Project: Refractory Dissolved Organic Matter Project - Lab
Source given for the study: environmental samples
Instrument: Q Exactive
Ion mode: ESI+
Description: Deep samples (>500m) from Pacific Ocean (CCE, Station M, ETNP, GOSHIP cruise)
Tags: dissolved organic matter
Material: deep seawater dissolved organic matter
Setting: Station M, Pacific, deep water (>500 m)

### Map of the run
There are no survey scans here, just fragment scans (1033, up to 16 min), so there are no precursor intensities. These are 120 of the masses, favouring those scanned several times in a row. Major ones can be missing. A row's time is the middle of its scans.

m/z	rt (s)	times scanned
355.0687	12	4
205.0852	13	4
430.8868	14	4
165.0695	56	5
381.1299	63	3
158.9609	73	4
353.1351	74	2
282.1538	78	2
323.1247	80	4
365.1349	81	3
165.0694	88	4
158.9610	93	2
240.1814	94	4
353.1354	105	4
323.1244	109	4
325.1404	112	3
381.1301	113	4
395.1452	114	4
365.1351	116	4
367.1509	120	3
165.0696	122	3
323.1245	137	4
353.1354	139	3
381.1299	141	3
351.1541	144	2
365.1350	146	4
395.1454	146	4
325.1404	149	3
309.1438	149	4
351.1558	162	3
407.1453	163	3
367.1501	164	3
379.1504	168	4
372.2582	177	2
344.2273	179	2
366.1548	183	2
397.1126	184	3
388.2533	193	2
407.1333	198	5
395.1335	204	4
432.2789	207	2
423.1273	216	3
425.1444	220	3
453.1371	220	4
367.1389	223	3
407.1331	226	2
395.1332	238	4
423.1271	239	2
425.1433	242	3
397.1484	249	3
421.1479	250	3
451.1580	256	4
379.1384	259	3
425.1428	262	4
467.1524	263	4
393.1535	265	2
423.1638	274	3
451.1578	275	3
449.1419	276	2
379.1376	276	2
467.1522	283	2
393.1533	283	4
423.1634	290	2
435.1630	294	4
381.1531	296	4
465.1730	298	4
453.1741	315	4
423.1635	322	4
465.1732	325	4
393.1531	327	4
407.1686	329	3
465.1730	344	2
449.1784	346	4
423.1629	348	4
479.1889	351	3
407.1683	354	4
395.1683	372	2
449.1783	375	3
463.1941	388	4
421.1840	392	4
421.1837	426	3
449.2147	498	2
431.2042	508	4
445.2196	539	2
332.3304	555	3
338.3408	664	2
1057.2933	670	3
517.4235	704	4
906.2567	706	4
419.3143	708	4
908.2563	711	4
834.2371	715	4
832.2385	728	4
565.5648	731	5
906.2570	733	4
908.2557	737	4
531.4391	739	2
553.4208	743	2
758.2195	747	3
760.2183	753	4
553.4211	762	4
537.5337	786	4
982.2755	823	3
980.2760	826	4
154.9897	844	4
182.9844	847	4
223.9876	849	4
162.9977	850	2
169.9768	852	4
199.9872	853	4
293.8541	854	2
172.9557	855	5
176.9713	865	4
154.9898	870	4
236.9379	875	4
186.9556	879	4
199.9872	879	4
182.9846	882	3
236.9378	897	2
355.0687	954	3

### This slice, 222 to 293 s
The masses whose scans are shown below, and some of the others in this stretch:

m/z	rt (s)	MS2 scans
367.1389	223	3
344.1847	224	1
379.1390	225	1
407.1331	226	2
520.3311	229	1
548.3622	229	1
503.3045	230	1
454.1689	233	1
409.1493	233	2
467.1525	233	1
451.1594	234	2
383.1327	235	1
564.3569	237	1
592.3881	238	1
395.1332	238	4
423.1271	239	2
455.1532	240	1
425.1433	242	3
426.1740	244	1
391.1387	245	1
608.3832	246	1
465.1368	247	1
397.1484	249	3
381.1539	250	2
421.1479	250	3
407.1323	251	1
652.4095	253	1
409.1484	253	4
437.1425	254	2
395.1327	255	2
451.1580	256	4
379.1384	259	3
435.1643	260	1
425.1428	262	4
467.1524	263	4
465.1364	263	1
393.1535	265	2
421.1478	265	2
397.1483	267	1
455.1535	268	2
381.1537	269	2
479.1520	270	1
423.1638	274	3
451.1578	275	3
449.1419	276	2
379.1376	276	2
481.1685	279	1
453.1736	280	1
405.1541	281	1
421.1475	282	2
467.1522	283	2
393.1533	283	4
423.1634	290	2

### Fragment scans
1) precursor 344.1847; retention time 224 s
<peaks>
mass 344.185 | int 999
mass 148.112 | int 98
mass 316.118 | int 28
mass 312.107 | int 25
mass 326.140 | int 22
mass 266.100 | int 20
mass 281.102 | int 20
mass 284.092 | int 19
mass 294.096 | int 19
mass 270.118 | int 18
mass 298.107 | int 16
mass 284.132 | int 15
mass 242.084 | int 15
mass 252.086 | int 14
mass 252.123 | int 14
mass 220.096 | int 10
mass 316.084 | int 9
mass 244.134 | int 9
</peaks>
Composition C20H26NO4+; not identified further.

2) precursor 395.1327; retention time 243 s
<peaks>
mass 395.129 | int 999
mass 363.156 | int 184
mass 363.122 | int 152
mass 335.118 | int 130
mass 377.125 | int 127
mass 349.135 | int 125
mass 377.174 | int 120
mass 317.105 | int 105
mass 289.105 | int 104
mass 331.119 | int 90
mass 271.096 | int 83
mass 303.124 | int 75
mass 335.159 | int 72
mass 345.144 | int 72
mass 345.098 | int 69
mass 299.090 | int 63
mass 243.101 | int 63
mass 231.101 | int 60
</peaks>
No confident formula. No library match.

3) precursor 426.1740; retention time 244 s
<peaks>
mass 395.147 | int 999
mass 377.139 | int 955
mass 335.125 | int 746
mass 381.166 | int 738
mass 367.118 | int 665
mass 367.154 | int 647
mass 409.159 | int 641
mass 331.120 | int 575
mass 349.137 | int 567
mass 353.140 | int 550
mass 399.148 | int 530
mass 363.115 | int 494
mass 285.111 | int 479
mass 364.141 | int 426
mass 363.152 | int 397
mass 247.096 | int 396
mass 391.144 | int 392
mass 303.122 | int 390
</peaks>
Best ion formula, uncertain: C20H28NO9+. Another ion of the same compound would help confirm this. Some main peaks are unassigned, so the spectrum may be mixed.

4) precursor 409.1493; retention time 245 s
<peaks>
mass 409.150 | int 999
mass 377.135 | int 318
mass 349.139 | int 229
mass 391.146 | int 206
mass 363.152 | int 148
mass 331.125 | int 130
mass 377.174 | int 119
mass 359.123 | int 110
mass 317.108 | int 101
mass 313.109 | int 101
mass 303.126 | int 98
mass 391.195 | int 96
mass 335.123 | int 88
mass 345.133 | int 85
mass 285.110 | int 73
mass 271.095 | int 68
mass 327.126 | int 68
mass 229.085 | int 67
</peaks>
Losses from the precursor: CH2O2 + H2O to 345.133, C6H12O6 to 229.085. No confident formula. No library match.

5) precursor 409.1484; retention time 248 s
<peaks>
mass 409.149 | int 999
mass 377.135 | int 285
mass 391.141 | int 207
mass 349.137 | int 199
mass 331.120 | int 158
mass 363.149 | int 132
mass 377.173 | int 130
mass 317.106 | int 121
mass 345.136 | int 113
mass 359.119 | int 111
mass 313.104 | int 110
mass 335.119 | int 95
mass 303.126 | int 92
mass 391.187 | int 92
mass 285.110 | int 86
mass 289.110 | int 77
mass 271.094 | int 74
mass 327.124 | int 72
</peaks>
Best ion formula, uncertain: C20H25O9+.

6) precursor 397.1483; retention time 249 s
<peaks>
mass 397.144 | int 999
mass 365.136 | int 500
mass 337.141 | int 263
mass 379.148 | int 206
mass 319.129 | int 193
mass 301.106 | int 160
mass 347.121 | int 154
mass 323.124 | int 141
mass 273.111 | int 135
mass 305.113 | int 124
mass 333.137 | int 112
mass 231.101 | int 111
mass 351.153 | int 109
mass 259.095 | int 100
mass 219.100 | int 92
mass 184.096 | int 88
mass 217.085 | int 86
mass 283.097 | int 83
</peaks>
Losses from the precursor: C6H12O6 to 217.085. No confident formula. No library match.

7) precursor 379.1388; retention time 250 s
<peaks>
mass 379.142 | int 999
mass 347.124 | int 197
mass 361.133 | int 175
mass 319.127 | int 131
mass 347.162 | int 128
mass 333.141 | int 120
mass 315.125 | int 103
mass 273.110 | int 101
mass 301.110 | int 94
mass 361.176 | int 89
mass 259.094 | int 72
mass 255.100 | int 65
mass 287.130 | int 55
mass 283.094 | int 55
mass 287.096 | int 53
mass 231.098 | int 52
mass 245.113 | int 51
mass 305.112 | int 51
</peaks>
No confident formula. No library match.

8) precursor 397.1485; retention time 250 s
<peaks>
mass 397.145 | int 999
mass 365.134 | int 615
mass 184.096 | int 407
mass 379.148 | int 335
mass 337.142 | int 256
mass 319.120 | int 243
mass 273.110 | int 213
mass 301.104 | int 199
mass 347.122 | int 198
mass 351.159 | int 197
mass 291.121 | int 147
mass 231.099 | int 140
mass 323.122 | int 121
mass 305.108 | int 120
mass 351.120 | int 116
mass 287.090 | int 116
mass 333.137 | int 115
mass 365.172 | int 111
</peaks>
Reads as metal adduct ion. This scan alone may not settle the call.

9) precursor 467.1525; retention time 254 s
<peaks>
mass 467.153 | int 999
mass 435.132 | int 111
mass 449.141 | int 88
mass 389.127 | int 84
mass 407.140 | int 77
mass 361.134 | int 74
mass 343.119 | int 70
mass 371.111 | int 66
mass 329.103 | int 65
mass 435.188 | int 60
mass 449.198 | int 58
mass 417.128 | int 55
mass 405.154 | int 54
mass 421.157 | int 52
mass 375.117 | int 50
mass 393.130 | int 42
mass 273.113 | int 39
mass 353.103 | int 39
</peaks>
Losses from the precursor: H2O to 449.141. No confident formula. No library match.

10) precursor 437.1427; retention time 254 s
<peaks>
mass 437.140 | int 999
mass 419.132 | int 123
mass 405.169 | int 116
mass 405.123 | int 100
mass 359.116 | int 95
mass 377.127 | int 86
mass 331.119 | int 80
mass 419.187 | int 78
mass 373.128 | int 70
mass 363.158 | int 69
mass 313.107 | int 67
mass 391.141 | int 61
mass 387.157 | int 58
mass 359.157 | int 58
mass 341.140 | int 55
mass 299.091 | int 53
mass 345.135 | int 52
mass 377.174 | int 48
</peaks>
Best ion formula, uncertain: C21H25O10+.

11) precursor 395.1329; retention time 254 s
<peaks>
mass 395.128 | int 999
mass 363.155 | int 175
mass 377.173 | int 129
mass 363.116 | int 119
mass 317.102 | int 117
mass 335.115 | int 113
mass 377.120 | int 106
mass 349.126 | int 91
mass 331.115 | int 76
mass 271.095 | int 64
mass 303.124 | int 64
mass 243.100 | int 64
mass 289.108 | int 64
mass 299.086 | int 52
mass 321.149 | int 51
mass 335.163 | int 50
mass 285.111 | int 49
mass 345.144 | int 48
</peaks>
Losses from the precursor: CH2O2 to 349.126. No confident formula. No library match.

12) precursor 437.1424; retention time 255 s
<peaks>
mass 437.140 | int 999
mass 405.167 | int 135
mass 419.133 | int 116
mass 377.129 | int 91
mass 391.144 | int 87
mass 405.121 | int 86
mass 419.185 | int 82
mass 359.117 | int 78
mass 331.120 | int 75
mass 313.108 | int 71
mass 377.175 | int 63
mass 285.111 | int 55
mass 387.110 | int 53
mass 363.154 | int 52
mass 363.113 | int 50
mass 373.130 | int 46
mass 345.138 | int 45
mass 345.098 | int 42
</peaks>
Best ion formula, uncertain: C21H25O10+.

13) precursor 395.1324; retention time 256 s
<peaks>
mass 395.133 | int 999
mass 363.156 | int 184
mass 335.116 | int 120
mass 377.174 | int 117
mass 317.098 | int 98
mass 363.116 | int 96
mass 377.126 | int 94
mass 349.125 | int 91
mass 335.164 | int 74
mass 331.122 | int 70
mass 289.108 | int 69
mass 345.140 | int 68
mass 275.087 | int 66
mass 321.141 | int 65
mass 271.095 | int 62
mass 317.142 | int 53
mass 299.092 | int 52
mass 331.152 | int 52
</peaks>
Best ion formula, uncertain: C19H23O9+. This scan alone may not settle the call.

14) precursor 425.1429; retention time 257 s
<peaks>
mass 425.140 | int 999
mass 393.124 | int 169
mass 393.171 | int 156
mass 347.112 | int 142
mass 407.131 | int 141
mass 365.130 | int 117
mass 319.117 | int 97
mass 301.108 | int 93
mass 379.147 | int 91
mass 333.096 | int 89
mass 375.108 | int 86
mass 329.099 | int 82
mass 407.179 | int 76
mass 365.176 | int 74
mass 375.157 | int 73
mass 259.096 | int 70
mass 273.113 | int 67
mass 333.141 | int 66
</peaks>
Best ion formula, uncertain: C20H25O10+. This scan alone may not settle the call.

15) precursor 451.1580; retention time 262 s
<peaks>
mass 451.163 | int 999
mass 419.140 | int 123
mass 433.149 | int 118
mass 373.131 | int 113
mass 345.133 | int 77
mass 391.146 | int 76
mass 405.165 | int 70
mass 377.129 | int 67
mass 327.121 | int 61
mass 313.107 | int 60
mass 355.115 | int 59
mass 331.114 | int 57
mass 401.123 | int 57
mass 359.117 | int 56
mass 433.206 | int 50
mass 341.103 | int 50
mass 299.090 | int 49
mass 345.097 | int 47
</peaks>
No confident formula. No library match.

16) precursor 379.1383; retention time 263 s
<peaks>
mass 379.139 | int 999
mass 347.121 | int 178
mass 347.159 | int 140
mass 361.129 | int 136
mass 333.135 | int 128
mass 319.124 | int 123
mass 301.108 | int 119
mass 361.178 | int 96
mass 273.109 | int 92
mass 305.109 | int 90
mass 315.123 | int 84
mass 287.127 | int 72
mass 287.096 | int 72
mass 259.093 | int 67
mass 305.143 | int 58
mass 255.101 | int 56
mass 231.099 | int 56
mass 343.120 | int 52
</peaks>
Composition C19H23O8+; not identified further. This scan alone may not settle the call.

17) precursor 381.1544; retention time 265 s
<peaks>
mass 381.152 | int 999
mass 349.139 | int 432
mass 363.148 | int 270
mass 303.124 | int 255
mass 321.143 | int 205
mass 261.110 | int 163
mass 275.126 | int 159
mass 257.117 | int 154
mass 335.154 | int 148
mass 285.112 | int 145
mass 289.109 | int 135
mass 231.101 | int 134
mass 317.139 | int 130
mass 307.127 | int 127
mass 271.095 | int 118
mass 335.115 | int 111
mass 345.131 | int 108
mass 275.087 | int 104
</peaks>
Ion C19H25O8+, likely [M+H]+ of C19H24O8; structure open.

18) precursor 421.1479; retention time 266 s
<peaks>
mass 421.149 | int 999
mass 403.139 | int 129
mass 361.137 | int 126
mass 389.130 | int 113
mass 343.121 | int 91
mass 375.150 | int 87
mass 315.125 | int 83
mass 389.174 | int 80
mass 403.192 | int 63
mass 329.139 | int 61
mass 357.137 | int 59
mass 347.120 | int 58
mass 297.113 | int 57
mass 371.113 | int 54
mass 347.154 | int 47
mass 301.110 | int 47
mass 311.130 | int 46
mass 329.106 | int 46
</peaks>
Composition C21H25O9+; not identified further. This scan alone may not settle the call.

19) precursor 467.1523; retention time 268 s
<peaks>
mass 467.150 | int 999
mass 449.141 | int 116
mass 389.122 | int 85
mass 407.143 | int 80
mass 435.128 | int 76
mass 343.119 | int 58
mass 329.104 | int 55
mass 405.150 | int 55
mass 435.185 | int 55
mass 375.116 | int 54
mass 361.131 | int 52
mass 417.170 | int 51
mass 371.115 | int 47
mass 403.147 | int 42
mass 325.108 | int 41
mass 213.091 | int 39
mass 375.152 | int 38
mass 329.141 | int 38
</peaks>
Losses from the precursor: H2O to 449.141. Formula candidates: C27H23N4O2S+, score 0.35. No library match.

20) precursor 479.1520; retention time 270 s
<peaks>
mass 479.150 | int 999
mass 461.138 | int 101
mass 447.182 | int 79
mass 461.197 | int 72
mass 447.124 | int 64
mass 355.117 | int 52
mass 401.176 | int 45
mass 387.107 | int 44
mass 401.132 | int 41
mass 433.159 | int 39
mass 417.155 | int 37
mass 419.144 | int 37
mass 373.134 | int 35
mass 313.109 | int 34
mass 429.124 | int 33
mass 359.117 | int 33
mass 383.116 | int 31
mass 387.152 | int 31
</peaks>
Losses from the precursor: CH4O to 447.124. No confident formula. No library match.

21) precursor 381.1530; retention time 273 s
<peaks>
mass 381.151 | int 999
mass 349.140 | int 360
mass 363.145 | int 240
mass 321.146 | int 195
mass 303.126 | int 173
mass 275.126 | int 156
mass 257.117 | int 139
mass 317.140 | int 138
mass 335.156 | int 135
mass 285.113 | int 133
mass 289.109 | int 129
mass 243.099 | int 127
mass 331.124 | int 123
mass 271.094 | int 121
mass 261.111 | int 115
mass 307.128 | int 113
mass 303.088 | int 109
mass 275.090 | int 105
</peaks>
Ion C19H25O8+, likely [M+H]+ of C19H24O8; structure open.

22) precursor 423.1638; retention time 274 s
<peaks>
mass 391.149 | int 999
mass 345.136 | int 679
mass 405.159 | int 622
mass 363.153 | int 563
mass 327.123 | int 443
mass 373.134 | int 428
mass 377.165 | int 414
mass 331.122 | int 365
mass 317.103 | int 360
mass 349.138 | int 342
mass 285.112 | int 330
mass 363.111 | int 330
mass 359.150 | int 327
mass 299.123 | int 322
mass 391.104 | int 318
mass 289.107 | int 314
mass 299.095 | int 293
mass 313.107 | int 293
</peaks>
No confident formula. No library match.

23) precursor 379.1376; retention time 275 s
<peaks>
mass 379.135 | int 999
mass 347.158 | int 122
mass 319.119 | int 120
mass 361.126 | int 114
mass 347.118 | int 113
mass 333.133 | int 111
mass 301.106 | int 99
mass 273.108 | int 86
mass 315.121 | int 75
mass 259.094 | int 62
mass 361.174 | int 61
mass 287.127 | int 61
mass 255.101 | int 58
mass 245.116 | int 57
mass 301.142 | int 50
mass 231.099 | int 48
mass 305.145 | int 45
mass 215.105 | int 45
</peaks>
Composition C19H23O8+; not identified further.

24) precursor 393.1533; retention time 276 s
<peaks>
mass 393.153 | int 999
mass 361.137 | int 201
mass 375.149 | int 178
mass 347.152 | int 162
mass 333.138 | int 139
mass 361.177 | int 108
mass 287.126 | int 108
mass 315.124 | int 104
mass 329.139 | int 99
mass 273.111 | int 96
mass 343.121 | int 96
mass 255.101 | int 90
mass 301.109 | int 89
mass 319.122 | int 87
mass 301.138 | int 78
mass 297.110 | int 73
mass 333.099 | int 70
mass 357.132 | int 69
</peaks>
Best ion formula, uncertain: C20H25O8+.

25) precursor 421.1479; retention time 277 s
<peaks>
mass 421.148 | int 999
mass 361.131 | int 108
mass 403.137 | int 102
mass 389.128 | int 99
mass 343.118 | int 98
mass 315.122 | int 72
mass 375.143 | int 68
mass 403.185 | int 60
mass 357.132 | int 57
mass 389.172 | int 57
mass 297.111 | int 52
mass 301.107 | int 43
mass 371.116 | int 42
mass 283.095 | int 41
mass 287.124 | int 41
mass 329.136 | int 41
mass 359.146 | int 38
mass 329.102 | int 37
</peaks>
Composition C21H25O9+; not identified further.

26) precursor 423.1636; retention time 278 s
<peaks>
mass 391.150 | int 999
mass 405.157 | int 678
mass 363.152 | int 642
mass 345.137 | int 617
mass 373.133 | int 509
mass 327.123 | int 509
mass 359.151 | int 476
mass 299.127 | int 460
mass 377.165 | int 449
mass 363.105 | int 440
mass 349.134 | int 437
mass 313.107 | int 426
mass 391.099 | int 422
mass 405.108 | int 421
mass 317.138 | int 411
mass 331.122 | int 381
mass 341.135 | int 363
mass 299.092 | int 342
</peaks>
No confident formula. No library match.

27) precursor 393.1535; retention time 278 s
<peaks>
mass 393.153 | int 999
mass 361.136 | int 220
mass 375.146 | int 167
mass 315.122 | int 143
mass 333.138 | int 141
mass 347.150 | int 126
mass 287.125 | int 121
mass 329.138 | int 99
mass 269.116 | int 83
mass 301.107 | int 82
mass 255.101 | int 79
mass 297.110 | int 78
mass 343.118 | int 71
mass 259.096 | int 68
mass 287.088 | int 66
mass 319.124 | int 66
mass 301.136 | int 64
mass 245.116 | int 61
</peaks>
Composition C20H25O8+; not identified further. This scan alone may not settle the call.

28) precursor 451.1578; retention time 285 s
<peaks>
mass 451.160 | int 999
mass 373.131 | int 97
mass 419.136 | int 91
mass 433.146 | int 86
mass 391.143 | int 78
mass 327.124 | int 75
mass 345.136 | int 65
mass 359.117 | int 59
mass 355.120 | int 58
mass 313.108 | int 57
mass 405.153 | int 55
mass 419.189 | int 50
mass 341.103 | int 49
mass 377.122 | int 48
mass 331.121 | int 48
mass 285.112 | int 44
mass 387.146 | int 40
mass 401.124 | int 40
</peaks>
Composition C22H27O10+; not identified further. This scan alone may not settle the call.

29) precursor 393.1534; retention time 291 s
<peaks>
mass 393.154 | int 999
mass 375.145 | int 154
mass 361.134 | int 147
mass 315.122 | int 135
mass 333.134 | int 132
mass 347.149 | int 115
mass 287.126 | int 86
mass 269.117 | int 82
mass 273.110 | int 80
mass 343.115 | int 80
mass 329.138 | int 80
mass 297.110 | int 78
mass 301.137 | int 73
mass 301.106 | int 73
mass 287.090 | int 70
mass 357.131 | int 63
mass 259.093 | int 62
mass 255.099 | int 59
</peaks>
Best ion formula, uncertain: C20H25O8+.
Peak formulas, by exact mass: 393.154 = C20H25O8+ (precursor); 357.131 = C20H21O6+; 343.115 = C19H19O6+; 329.138 = C19H21O5+; 315.122 = C18H19O5+; 301.106 = C17H17O5+; 297.110 = C18H17O4+; 287.126 = C17H19O4+; 287.090 = C16H15O5+; 269.117 = C17H17O3+; 255.099 = C16H15O3+

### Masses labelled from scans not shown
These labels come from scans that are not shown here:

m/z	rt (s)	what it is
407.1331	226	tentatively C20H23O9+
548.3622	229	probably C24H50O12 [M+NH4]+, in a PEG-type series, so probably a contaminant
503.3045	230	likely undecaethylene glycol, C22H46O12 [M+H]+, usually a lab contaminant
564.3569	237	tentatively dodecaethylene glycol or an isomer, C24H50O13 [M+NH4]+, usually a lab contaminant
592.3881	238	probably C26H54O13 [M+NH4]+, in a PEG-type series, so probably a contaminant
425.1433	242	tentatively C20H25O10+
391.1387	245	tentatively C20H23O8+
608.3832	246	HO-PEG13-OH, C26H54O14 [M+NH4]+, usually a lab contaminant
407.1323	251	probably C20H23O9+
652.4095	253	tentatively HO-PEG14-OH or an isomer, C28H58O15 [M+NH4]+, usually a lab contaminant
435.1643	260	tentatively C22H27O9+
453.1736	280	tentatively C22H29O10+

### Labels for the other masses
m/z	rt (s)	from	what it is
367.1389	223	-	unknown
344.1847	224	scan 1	probably C20H26NO4+
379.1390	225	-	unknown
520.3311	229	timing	probably [M+NH4]+ of the molecule that gives 503.3045 (likely undecaethylene glycol), usually a lab contaminant
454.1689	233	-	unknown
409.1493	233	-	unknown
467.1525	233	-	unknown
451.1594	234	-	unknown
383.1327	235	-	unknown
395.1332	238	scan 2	unknown
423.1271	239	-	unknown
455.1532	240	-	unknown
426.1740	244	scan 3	tentatively C20H28NO9+ (the spectrum may be mixed)
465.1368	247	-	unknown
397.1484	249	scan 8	probably a metal adduct ion
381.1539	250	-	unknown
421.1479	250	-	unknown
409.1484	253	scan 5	tentatively C20H25O9+
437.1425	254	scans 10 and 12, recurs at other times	tentatively C21H25O10+ (perhaps background, or a peak's tail)
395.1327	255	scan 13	tentatively C19H23O9+
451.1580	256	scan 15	unknown
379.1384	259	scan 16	probably C19H23O8+
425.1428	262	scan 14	tentatively C20H25O10+
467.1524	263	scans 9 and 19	unknown
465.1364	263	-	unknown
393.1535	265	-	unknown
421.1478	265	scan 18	probably C21H25O9+
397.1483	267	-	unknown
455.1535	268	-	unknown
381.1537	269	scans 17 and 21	probably C19H24O8 [M+H]+
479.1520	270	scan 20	unknown
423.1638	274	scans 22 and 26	unknown
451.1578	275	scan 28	probably C22H27O10+
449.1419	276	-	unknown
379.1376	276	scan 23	probably C19H23O8+
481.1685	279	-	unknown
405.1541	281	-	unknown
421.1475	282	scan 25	probably C21H25O9+
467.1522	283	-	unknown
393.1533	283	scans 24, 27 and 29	tentatively C20H25O8+
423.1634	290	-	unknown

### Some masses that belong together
- At 230 s, 2 masses probably come from one molecule, likely undecaethylene glycol (C22H46O12), usually a lab contaminant: 503.3045 [M+H]+ and 520.3311 [M+NH4]+.